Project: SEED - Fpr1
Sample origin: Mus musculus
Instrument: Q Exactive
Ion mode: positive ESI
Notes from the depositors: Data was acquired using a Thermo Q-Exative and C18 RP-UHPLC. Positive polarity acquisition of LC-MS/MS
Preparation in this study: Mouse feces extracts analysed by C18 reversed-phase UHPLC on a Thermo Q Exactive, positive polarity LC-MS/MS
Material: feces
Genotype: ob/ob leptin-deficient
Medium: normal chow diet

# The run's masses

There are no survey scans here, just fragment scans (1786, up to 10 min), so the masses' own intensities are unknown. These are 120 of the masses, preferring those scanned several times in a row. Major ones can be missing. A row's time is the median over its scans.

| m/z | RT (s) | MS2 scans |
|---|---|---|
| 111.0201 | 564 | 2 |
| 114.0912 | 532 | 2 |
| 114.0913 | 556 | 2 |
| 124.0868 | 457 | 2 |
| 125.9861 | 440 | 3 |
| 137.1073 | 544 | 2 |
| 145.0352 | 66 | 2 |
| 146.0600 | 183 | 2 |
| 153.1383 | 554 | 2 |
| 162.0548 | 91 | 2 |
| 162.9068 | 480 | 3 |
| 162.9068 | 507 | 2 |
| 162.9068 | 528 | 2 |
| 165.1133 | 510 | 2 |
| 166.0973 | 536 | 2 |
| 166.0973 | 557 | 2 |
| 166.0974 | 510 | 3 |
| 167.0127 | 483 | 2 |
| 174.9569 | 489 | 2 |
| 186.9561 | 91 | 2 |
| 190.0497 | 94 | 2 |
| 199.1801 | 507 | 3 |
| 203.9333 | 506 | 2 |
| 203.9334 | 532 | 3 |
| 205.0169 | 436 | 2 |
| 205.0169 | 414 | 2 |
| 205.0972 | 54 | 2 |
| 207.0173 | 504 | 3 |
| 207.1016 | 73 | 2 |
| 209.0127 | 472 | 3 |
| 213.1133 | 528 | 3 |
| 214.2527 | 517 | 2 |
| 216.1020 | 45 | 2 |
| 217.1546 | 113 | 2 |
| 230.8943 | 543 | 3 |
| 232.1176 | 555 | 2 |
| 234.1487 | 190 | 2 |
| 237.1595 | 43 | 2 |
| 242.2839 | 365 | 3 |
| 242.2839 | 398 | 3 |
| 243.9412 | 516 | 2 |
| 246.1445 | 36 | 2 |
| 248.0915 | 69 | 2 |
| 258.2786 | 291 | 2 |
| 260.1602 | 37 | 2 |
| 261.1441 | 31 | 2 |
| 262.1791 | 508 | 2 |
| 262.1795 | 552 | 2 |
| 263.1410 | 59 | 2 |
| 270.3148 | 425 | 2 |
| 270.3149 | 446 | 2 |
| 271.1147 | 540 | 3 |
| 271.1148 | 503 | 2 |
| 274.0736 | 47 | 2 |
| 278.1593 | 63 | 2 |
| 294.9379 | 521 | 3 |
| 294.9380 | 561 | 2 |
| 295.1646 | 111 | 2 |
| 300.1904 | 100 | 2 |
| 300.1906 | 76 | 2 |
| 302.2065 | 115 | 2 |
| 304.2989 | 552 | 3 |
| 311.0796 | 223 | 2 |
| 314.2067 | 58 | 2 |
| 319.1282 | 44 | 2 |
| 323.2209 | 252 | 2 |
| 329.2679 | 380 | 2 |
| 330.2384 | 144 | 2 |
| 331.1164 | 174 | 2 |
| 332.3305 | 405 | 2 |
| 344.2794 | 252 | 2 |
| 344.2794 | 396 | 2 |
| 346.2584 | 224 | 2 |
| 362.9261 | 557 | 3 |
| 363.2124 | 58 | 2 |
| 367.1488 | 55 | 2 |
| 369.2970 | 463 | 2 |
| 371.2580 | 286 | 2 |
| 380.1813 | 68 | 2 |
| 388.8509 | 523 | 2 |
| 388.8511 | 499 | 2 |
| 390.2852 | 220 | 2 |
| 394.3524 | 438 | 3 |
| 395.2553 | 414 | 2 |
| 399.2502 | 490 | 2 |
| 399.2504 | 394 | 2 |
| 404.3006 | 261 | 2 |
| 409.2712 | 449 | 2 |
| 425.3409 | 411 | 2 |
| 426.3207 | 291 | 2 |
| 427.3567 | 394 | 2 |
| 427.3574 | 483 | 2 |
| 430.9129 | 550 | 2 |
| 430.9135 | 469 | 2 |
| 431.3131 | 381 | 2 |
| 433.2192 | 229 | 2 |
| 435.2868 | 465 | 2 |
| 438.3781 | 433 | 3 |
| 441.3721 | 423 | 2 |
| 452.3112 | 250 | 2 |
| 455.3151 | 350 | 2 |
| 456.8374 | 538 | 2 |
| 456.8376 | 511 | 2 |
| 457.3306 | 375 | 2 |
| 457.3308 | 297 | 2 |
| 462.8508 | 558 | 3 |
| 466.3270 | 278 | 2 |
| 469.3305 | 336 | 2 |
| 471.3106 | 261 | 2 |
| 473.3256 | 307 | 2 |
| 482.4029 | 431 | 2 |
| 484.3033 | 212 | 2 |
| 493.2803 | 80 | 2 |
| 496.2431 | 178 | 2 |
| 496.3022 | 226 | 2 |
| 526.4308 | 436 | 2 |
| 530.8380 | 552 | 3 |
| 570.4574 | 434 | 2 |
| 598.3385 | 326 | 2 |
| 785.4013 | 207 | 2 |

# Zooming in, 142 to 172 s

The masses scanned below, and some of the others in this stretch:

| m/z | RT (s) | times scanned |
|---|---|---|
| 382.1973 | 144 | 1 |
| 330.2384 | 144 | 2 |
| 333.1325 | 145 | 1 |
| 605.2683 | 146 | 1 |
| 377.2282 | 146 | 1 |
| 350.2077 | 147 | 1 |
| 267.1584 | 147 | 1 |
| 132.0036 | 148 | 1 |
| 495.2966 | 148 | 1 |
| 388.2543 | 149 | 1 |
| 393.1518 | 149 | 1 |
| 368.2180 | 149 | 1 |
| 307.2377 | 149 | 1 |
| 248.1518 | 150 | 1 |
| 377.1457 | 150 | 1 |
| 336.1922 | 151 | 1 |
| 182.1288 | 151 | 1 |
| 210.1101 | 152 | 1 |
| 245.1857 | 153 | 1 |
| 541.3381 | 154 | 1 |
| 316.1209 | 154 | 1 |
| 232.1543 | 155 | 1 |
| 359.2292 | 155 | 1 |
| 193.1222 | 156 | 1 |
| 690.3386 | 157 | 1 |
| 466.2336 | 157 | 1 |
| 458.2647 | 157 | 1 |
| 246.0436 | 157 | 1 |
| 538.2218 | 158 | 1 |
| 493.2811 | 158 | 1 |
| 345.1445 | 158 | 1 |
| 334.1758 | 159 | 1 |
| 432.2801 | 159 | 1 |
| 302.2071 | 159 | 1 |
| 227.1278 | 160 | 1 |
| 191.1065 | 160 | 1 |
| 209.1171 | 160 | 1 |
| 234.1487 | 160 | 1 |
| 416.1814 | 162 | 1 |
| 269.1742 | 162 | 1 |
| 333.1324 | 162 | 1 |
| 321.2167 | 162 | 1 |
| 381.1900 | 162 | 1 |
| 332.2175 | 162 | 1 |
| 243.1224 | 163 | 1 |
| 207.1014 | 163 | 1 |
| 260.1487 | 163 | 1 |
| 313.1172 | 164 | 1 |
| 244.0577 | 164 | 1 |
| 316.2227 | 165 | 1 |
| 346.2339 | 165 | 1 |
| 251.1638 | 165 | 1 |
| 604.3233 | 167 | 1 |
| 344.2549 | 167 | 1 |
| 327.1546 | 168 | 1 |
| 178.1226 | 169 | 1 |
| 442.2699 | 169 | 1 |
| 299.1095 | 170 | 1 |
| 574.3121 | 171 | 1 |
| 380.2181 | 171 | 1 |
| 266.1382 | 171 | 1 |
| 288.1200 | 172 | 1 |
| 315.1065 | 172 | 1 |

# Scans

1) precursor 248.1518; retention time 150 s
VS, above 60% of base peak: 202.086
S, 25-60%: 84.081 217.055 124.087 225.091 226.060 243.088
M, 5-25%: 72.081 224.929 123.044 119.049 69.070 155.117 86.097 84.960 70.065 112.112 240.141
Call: Low-mass fragments fit 124.087 C6H10N3+, 112.112 C7H14N+, 86.097 C5H12N+, 84.081 C5H10N+, 72.081 C4H10N+, 70.065 C4H8N+, 69.070 C5H9+. Often a marker: 84.081 (lysine or pipecolate immonium); isomers are possible. No confident formula. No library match.

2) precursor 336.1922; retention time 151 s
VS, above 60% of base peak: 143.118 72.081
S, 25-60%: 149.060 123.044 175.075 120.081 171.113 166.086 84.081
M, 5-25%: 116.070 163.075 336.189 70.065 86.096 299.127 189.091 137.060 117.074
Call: Tentatively Ala-Val-Phe, CC(N)C(=O)NC(C(=O)NC(Cc1ccccc1)C(=O)O)C(C)C or a related isomer (C17H25N3O4, [M+H]+). Estimated probability 0.52. Class: Polypeptides.
Annotated peaks:
  336.189 C17H26N3O4+ precursor
  189.091 C12H13O2+
  175.075 C11H11O2+
  171.113 C8H15N2O2+
  166.086 C9H12NO2+
  163.075 C10H11O2+
  149.060 C9H9O2+
  143.118 C7H15N2O+
  137.060 C8H9O2+
  123.044 C7H7O2+
  120.081 C8H10N+
  116.070 C5H10NO2+
  86.096 C5H12N+
  84.081 C5H10N+
  72.081 C4H10N+
  70.065 C4H8N+
Ranked candidates for C17H25N3O4 [M+H]+:
  0.23 Ala-Val-Phe, CC(N)C(=O)NC(C(=O)NC(Cc1ccccc1)C(=O)O)C(C)C
  0.07 Val-Ala-Phe, CC(NC(=O)C(N)C(C)C)C(=O)NC(Cc1ccccc1)C(=O)O
  0.70 not listed

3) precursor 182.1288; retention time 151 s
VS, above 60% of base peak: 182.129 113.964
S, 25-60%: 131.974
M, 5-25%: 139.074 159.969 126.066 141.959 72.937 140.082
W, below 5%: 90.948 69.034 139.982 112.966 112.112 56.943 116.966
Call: Ion formula probably C9H16N3O+. This spectrum alone may not be enough to confirm it.

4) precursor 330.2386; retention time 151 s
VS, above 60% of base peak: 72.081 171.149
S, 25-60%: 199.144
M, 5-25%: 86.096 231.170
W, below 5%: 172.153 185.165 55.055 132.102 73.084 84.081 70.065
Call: C16H32N3O4+; most likely C16H31N3O4 as [M+H]+. No structure assigned. Estimated probability 0.99.
Annotated peaks:
  231.170 C11H23N2O3+
  199.144 C10H19N2O2+
  171.149 C9H19N2O+
  86.096 C5H12N+
  72.081 C4H10N+
Ranked candidates for C16H31N3O4 [M+H]+:
  0.29 Val-Val-Leu, CC(C)CC(NC(=O)C(NC(=O)C(N)C(C)C)C(C)C)C(=O)O
  0.18 Val-Val-Ile, CCC(C)C(NC(=O)C(NC(=O)C(N)C(C)C)C(C)C)C(=O)O
  0.53 not listed

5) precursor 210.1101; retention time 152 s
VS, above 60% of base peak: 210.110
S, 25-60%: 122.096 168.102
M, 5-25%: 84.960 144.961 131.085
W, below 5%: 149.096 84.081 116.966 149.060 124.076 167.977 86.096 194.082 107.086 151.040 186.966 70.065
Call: Low-mass fragments fit 86.096 C5H12N+, 84.081 C5H10N+. No confident formula. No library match.

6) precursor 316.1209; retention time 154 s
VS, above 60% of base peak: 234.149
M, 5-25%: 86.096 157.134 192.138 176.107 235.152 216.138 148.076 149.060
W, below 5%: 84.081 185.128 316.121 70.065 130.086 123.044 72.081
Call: Ion formula probably C14H22NO5S+. Estimated probability 0.58.
Annotated peaks:
  316.121 C14H22NO5S+ precursor
  234.149 C14H20NO2+
  216.138 C14H18NO+
  192.138 C12H18NO+
  176.107 C11H14NO+
  149.060 C9H9O2+
  148.076 C9H10NO+
  86.096 C5H12N+
  84.081 C5H10N+

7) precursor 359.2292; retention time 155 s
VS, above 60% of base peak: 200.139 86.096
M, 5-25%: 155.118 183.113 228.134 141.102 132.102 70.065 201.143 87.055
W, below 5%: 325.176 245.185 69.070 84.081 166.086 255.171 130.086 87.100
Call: Tentatively Asn-Leu-Ile, CCC(C)C(NC(=O)C(CC(C)C)NC(=O)C(N)CC(N)=O)C(=O)O or a related isomer (C16H30N4O5, [M+H]+). Estimated probability 0.52. Class: Polypeptides.
Annotated peaks:
  228.134 C10H18N3O3+
  200.139 C9H18N3O2+
  183.113 C9H15N2O2+
  155.118 C8H15N2O+
  141.102 C7H13N2O+
  132.102 C6H14NO2+
  87.055 C3H7N2O+
  86.096 C5H12N+
  70.065 C4H8N+

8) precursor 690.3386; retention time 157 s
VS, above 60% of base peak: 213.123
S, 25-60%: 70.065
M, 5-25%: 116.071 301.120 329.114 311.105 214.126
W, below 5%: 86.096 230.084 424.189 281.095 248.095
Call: C30H52N5O11S+; most likely C30H51N5O11S as [M+H]+. No structure assigned. Estimated probability 0.89.
Annotated peaks:
  329.114 C17H17N2O5+
  213.123 C10H17N2O3+
  116.071 C5H10NO2+
  86.096 C5H12N+
  70.065 C4H8N+
Ranked candidates for C30H51N5O11S [M+H]+:
  0.20 CSCCC(NCC(=O)C(O)C(O)C(O)CO)C(=O)NC(C)C(=O)NC(CC(C)C)C(=O)N1CCCC1C(=O)N1CCCC1C(=O)O (in silico)
  0.80 not listed

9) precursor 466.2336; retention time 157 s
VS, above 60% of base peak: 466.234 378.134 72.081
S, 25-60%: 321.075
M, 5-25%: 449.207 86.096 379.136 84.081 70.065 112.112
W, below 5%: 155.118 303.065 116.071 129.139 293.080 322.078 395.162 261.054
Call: Losses from the precursor: NH3 to 449.207. Tentative formulas, best first: C26H32N3O5+ 0.88; C21H37N3NaO5S+ 0.10. Assuming C26H32N3O5+: peaks explained: 449.207 C26H29N2O5+, 378.134 C22H20NO5+, 321.075 C19H13O5+, 155.118 C8H15N2O+, 129.139 C7H17N2+, 116.071 C5H10NO2+, 112.112 C7H14N+, 86.096 C5H12N+, 84.081 C5H10N+, 72.081 C4H10N+, 70.065 C4H8N+. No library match.

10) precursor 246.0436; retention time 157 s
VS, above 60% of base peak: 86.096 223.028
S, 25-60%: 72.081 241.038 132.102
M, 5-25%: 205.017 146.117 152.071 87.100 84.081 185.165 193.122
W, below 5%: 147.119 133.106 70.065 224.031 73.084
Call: Low-mass fragments fit 152.071 C8H10NO2+, 84.081 C5H10N+, 72.081 C4H10N+. No confident formula. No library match.

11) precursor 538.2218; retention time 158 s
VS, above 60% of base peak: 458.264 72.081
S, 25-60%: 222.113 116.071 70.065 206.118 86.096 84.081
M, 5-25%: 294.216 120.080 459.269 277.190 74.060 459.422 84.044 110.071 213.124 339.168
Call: C25H36N3O8S+; most likely C25H35N3O8S as [M+H]+. No structure assigned. Estimated probability 0.90.
Annotated peaks:
  458.264 C25H36N3O5+
  277.190 C16H25N2O2+
  222.113 C12H16NO3+
  213.124 C10H17N2O3+
  206.118 C12H16NO2+
  120.080 C8H10N+
  116.071 C5H10NO2+
  110.071 C5H8N3+
  86.096 C5H12N+
  84.081 C5H10N+
  84.044 C4H6NO+
  74.060 C3H8NO+
  72.081 C4H10N+
  70.065 C4H8N+

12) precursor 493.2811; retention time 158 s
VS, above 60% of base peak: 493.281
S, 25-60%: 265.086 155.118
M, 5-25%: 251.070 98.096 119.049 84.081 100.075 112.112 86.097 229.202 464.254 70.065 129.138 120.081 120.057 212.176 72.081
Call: Tentatively O=C1C2c3cc(ccc3OC2c2ccc(O)cc2)C2CC(O)=NCCCN1CCCCNCCCN2 or a related isomer (C28H36N4O4, [M+H]+). Estimated probability 0.51.
Annotated peaks:
  493.281 C28H37N4O4+ precursor
  464.254 C27H34N3O4+
  265.086 C17H13O3+
  251.070 C16H11O3+
  229.202 C11H25N4O+
  212.176 C11H22N3O+
  155.118 C8H15N2O+
  129.138 C7H17N2+
  120.081 C8H10N+
  120.057 C8H8O+•
  119.049 C8H7O+
  112.112 C7H14N+
  100.075 C5H10NO+
  98.096 C6H12N+
  86.097 C5H12N+
  84.081 C5H10N+
  72.081 C4H10N+
  70.065 C4H8N+
Ranked candidates for C28H36N4O4 [M+H]+:
  0.37 O=C1C2c3cc(ccc3OC2c2ccc(O)cc2)C2CC(O)=NCCCN1CCCCNCCCN2
  0.06 O=C1CC2NCCCNCCCCN(CCCN1)C(=O)C=Cc1ccc(O)c(c1)Oc1ccc2cc1
  0.04 O=C1CC2NCCCCNCCCN(CCCN1)C(=O)C1c3cc2ccc3OC1c1ccc(O)cc1
  0.04 O=C1CC2NCCCNCCCCN(CCCN1)C(=O)C1c3c(cccc32)OC1c1ccc(O)cc1
  0.49 not listed

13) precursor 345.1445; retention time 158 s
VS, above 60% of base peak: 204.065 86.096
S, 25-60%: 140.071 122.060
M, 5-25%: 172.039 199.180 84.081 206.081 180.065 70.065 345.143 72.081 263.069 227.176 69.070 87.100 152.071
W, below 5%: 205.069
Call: Ion formula probably C18H21N2O5+. This spectrum alone may not be enough to confirm it. Estimated probability 0.55.
Annotated peaks:
  345.143 C18H21N2O5+ precursor
  263.069 C17H11O3+
  206.081 C11H12NO3+
  204.065 C11H10NO3+
  180.065 C9H10NO3+
  172.039 C10H6NO2+
  152.071 C8H10NO2+
  140.071 C7H10NO2+
  122.060 C7H8NO+
  86.096 C5H12N+
  84.081 C5H10N+
  72.081 C4H10N+
  70.065 C4H8N+
  69.070 C5H9+
Ranked candidates for C18H20N2O5 [M+H]+:
  0.45 Tyr-Tyr, NC(Cc1ccc(O)cc1)C(=O)NC(Cc1ccc(O)cc1)C(=O)O
  0.55 not listed

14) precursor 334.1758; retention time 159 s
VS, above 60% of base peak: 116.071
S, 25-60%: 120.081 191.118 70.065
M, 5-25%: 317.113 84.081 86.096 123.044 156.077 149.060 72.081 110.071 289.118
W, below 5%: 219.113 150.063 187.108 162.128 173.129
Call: Tentatively Ala-Phe-Pro, CC(N)C(=O)NC(Cc1ccccc1)C(=O)N1CCCC1C(=O)O or a related isomer (C17H23N3O4, [M+H]+). Estimated probability 0.61.
Annotated peaks:
  289.118 C15H17N2O4+
  219.113 C12H15N2O2+
  191.118 C11H15N2O+
  187.108 C8H15N2O3+
  162.128 C11H16N+
  156.077 C6H10N3O2+
  149.060 C9H9O2+
  123.044 C7H7O2+
  120.081 C8H10N+
  116.071 C5H10NO2+
  110.071 C5H8N3+
  86.096 C5H12N+
  84.081 C5H10N+
  72.081 C4H10N+
  70.065 C4H8N+

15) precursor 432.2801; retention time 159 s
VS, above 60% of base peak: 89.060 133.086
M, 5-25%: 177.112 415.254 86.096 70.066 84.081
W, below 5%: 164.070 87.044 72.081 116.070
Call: Likely Nonaethylene glycol, OCCOCCOCCOCCOCCOCCOCCOCCOCCO (C18H38O10, [M+NH4]+). Estimated probability 0.86. Class: Organooxygen compounds.
Annotated peaks:
  415.254 C18H39O10+
  177.112 C8H17O4+ (*CCOCCOCCOCCO)
  133.086 C6H13O3+ (*CCOCCOCCO)
  89.060 C4H9O2+ (*CCOCCO)
Ranked candidates for C18H38O10 [M+NH4]+:
  0.86 Nonaethylene glycol, OCCOCCOCCOCCOCCOCCOCCOCCOCCO
  0.14 not listed

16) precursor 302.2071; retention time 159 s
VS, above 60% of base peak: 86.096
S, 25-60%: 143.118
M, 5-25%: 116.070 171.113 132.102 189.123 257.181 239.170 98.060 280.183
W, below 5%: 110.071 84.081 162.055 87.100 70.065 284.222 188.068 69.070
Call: C14H28N3O4+; most likely C14H27N3O4 as [M+H]+. No structure assigned. Estimated probability 0.97.
Annotated peaks:
  189.123 C8H17N2O3+
  171.113 C8H15N2O2+
  162.055 C9H8NO2+
  143.118 C7H15N2O+
  132.102 C6H14NO2+
  116.070 C5H10NO2+
  110.071 C5H8N3+
  98.060 C5H8NO+
  86.096 C5H12N+
  84.081 C5H10N+

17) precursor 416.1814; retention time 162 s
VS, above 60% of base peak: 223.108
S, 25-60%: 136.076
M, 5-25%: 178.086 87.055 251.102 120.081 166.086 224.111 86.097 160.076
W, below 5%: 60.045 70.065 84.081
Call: [M+H]+ of C21H25N3O6; probably Ser-Tyr-Phe, NC(CO)C(=O)NC(Cc1ccc(O)cc1)C(=O)NC(Cc1ccccc1)C(=O)O or a near isomer. Estimated probability 0.72.
Annotated peaks:
  251.102 C12H15N2O4+
  223.108 C11H15N2O3+
  178.086 C10H12NO2+
  166.086 C9H12NO2+
  160.076 C10H10NO+
  136.076 C8H10NO+
  120.081 C8H10N+
  87.055 C3H7N2O+
  86.097 C5H12N+
  60.045 C2H6NO+

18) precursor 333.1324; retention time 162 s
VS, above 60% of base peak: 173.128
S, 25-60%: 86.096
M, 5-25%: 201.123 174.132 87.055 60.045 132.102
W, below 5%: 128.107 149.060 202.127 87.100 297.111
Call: Low-mass fragments fit 173.128 C8H17N2O2+, 132.102 C6H14NO2+, 87.055 C3H7N2O+, 86.096 C5H12N+, 60.045 C2H6NO+. Often a marker: 86.096 (leucine or isoleucine immonium); isomers are possible. No confident formula. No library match.

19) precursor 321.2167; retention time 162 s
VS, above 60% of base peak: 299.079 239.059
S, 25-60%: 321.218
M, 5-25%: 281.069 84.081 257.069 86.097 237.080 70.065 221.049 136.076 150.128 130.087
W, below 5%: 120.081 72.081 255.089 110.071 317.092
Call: Ion formula probably C18H29N2O3+. This scan alone may not settle the call. Much of the strong signal is not assigned to this ion.

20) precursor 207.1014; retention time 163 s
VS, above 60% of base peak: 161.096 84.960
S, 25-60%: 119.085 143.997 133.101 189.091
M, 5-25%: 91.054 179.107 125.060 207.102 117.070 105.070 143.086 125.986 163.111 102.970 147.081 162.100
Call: Composition C12H15O3+; not identified further. Estimated probability 1.00.
Annotated peaks:
  207.102 C12H15O3+ precursor
  189.091 C12H13O2+
  179.107 C11H15O2+
  163.111 C11H15O+
  161.096 C11H13O+
  147.081 C10H11O+
  143.086 C11H11+
  133.101 C10H13+
  125.060 C7H9O2+
  119.085 C9H11+
  117.070 C9H9+
  105.070 C8H9+
  91.054 C7H7+
Ranked candidates for C12H14O3 [M+H]+:
  0.08 4-methyl-2-oxatricyclo[6.3.1.04,12]dodec-7-ene-3,9-dione, CC12CCC=C3C(=O)CCC(OC1=O)C32
  0.08 3a,4,5,6,9,10-hexahydro-1H-benzo[d][1]benzofuran-2,8-dione, O=C1C=C2CCCC3OC(=O)CC23CC1
  0.06 CC12CCC(=O)C1C1(C=CC(=O)O1)CC2
  0.78 not listed

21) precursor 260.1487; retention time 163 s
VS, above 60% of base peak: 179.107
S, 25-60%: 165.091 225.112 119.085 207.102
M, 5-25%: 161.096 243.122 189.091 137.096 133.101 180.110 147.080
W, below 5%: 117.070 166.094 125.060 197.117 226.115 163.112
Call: Composition C12H22NO5+; not identified further. Estimated probability 1.00.
Annotated peaks:
  243.122 C12H19O5+
  225.112 C12H17O4+
  207.102 C12H15O3+
  189.091 C12H13O2+
  179.107 C11H15O2+
  165.091 C10H13O2+
  161.096 C11H13O+
  147.080 C10H11O+
  137.096 C9H13O+
  133.101 C10H13+
  119.085 C9H11+

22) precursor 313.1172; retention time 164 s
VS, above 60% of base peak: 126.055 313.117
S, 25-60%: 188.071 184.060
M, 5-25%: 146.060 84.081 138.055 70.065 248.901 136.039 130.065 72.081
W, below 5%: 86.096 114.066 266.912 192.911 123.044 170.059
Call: C17H17N2O4+; most likely C17H16N2O4 as [M+H]+. No structure assigned. Estimated probability 0.97.
Annotated peaks:
  313.117 C17H17N2O4+ precursor
  188.071 C11H10NO2+
  184.060 C8H10NO4+
  146.060 C9H8NO+
  138.055 C7H8NO2+
  136.039 C7H6NO2+
  130.065 C9H8N+
  126.055 C6H8NO2+
  84.081 C5H10N+
  72.081 C4H10N+
  70.065 C4H8N+
Ranked candidates for C17H16N2O4 [M+H]+:
  0.50 Calipyridone C, Cc1cc(O)cc(=O)n1C(Cc1c[nH]c2ccccc12)C(=O)O
  0.03 2-(2,6-dihydroxyanilino)-3-(1H-indol-3-yl)propanoic acid, O=C(O)C(Cc1c[nH]c2ccccc12)Nc1c(O)cccc1O
  0.47 not listed

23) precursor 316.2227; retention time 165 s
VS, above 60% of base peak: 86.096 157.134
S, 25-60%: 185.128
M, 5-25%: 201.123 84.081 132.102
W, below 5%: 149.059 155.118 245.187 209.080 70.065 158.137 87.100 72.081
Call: C15H30N3O4+; most likely C15H29N3O4 as [M+H]+. No structure assigned. Estimated probability 0.99.
Annotated peaks:
  201.123 C9H17N2O3+
  185.128 C9H17N2O2+
  157.134 C8H17N2O+
  155.118 C8H15N2O+
  149.059 C9H9O2+
  132.102 C6H14NO2+
  86.096 C5H12N+
  84.081 C5H10N+
Ranked candidates for C15H29N3O4 [M+H]+:
  0.08 Ala-Ile-Ile, CCC(C)C(NC(=O)C(NC(=O)C(C)N)C(C)CC)C(=O)O
  0.06 Ala-Ile-Leu, CCC(C)C(NC(=O)C(C)N)C(=O)NC(CC(C)C)C(=O)O
  0.05 Ala-Leu-Ile, CCC(C)C(NC(=O)C(CC(C)C)NC(=O)C(C)N)C(=O)O
  0.03 Ala-Leu-Leu, CC(C)CC(NC(=O)C(CC(C)C)NC(=O)C(C)N)C(=O)O
  0.78 not listed

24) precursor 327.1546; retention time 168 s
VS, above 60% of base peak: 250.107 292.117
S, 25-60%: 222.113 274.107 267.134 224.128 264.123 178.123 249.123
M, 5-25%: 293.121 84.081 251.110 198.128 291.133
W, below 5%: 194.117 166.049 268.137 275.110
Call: Ion formula probably C15H23N2O6+. Estimated probability 0.52.
Annotated peaks:
  292.117 C15H18NO5+
  291.133 C15H19N2O4+
  274.107 C15H16NO4+
  267.134 C13H19N2O4+
  264.123 C14H18NO4+
  250.107 C13H16NO4+
  249.123 C13H17N2O3+
  224.128 C12H18NO3+
  222.113 C12H16NO3+
  198.128 C14H16N+
  194.117 C11H16NO2+
  178.123 C11H16NO+
  166.049 C8H8NO3+
  84.081 C5H10N+

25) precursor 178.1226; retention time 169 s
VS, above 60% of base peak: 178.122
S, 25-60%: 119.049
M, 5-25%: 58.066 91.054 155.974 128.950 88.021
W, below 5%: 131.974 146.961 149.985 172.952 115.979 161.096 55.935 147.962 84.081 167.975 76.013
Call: Composition C11H16NO+; not identified further. Estimated probability 1.00.
Annotated peaks:
  178.122 C11H16NO+ precursor
  119.049 C8H7O+
  91.054 C7H7+
  58.066 C3H8N+
Ranked candidates for C11H16NO [M]+:
  0.28 (2-formylphenyl)methyl-trimethylazanium, C[N+](C)(C)Cc1ccccc1C=O
  0.17 trimethyl(phenacyl)azanium, C[N+](C)(C)CC(=O)c1ccccc1
  0.11 (3-formylphenyl)methyl-trimethylazanium, C[N+](C)(C)Cc1cccc(C=O)c1
  0.07 (4-formylphenyl)methyl-trimethylazanium, C[N+](C)(C)Cc1ccc(C=O)cc1
  0.37 not listed

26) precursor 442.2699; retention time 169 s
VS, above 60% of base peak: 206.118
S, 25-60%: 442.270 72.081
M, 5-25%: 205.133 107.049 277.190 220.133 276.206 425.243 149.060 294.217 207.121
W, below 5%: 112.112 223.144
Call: C25H36N3O4+; most likely C25H35N3O4 as [M+H]+. No structure assigned. Estimated probability 0.97. Class: Phenols.
Annotated peaks:
  442.270 C25H36N3O4+ precursor
  425.243 C25H33N2O4+
  294.217 C16H28N3O2+
  276.206 C16H26N3O+
  220.133 C13H18NO2+
  206.118 C12H16NO2+
  205.133 C12H17N2O+
  149.060 C9H9O2+
  107.049 C7H7O+
  72.081 C4H10N+
Ranked candidates for C25H35N3O4 [M+H]+:
  0.17 NCCCCN(CCCNC(=O)CCc1ccc(O)cc1)C(=O)CCc1ccc(O)cc1 (in silico)
  0.03 O=C(CCc1ccc(O)cc1)NCCCCNCCCNC(=O)CCc1ccc(O)cc1 (in silico)
  0.80 not listed

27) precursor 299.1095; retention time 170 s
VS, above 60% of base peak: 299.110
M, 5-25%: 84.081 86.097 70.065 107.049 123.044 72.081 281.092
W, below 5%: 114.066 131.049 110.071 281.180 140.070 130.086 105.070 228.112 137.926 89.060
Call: Low-mass fragments fit 140.070 C7H10NO2+, 130.086 C6H12NO2+, 123.044 C7H7O2+, 114.066 C4H8N3O+, 110.071 C5H8N3+, 107.049 C7H7O+, 105.070 C8H9+, 89.060 C4H9O2+, 86.097 C5H12N+, 84.081 C5H10N+, 72.081 C4H10N+, 70.065 C4H8N+. Often a marker: 110.071 (histidine immonium), 86.097 (leucine or isoleucine immonium), 84.081 (lysine or pipecolate immonium); isomers are possible. Tentative formulas, best first: C10H15N6O5+ 0.20. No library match.

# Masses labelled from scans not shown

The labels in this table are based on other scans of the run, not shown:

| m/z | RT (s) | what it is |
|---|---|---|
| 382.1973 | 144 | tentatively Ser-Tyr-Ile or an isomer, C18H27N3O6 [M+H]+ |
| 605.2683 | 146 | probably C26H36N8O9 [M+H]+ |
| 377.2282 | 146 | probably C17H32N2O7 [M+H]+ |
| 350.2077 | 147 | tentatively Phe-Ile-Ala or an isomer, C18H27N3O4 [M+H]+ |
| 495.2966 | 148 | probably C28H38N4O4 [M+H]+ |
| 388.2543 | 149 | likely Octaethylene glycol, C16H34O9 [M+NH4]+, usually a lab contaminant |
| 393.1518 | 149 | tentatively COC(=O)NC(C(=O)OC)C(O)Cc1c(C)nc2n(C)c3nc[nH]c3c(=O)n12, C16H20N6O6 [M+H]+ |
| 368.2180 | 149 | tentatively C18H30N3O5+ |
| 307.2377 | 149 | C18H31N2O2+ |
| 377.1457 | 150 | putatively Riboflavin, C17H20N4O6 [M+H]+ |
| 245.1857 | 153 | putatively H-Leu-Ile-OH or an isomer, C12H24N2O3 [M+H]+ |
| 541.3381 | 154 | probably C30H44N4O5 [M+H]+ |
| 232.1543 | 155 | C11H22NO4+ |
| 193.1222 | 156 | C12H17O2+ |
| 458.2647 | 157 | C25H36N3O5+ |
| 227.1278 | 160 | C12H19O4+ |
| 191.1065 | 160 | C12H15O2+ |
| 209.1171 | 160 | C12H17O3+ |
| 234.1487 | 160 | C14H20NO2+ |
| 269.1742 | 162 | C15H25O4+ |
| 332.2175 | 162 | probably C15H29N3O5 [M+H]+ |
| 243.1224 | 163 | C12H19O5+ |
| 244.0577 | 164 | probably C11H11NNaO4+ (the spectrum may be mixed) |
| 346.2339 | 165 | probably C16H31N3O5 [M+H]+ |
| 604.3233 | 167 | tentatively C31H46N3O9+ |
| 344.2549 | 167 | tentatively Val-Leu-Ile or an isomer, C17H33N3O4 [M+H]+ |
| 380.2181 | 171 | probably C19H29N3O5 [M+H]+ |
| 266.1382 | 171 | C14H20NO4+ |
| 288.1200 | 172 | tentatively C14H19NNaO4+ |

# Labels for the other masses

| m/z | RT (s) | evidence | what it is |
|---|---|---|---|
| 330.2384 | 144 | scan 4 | probably C16H31N3O4 [M+H]+ |
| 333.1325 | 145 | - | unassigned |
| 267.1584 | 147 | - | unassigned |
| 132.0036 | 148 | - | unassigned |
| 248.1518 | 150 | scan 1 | unassigned |
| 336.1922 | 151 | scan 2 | tentatively Ala-Val-Phe or an isomer, C17H25N3O4 [M+H]+ |
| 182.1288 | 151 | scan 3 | tentatively C9H16N3O+ |
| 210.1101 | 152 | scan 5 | unassigned |
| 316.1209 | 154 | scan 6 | tentatively C14H22NO5S+ |
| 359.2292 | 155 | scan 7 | tentatively Asn-Leu-Ile or an isomer, C16H30N4O5 [M+H]+ |
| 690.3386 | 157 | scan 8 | probably C30H51N5O11S [M+H]+ |
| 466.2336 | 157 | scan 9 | unassigned |
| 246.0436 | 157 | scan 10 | unassigned |
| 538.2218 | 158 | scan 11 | probably C25H35N3O8S [M+H]+ |
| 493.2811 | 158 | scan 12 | tentatively O=C1C2c3cc(ccc3OC2c2ccc(O)cc2)C2CC(O)=NCCCN1CCCCNCCCN2 or an isomer, C28H36N4O4 [M+H]+ |
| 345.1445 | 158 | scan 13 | tentatively C18H21N2O5+ |
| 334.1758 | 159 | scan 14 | tentatively Ala-Phe-Pro or an isomer, C17H23N3O4 [M+H]+ |
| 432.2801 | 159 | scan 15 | likely Nonaethylene glycol, C18H38O10 [M+NH4]+, usually a lab contaminant |
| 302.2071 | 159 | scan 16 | probably C14H27N3O4 [M+H]+ |
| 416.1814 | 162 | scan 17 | likely Ser-Tyr-Phe or an isomer, C21H25N3O6 [M+H]+ |
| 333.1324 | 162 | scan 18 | unassigned |
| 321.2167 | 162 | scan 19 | tentatively C18H29N2O3+ (the spectrum may be mixed) |
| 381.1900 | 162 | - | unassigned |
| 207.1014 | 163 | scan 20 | C12H15O3+ |
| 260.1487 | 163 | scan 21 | C12H22NO5+ |
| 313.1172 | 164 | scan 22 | probably C17H16N2O4 [M+H]+ |
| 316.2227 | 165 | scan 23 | probably C15H29N3O4 [M+H]+ |
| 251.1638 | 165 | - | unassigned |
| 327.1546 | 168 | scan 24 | tentatively C15H23N2O6+ |
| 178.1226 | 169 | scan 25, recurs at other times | C11H16NO+ (perhaps background, or a peak's tail) |
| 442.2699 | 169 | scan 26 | probably C25H35N3O4 [M+H]+ |
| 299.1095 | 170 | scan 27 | unassigned |
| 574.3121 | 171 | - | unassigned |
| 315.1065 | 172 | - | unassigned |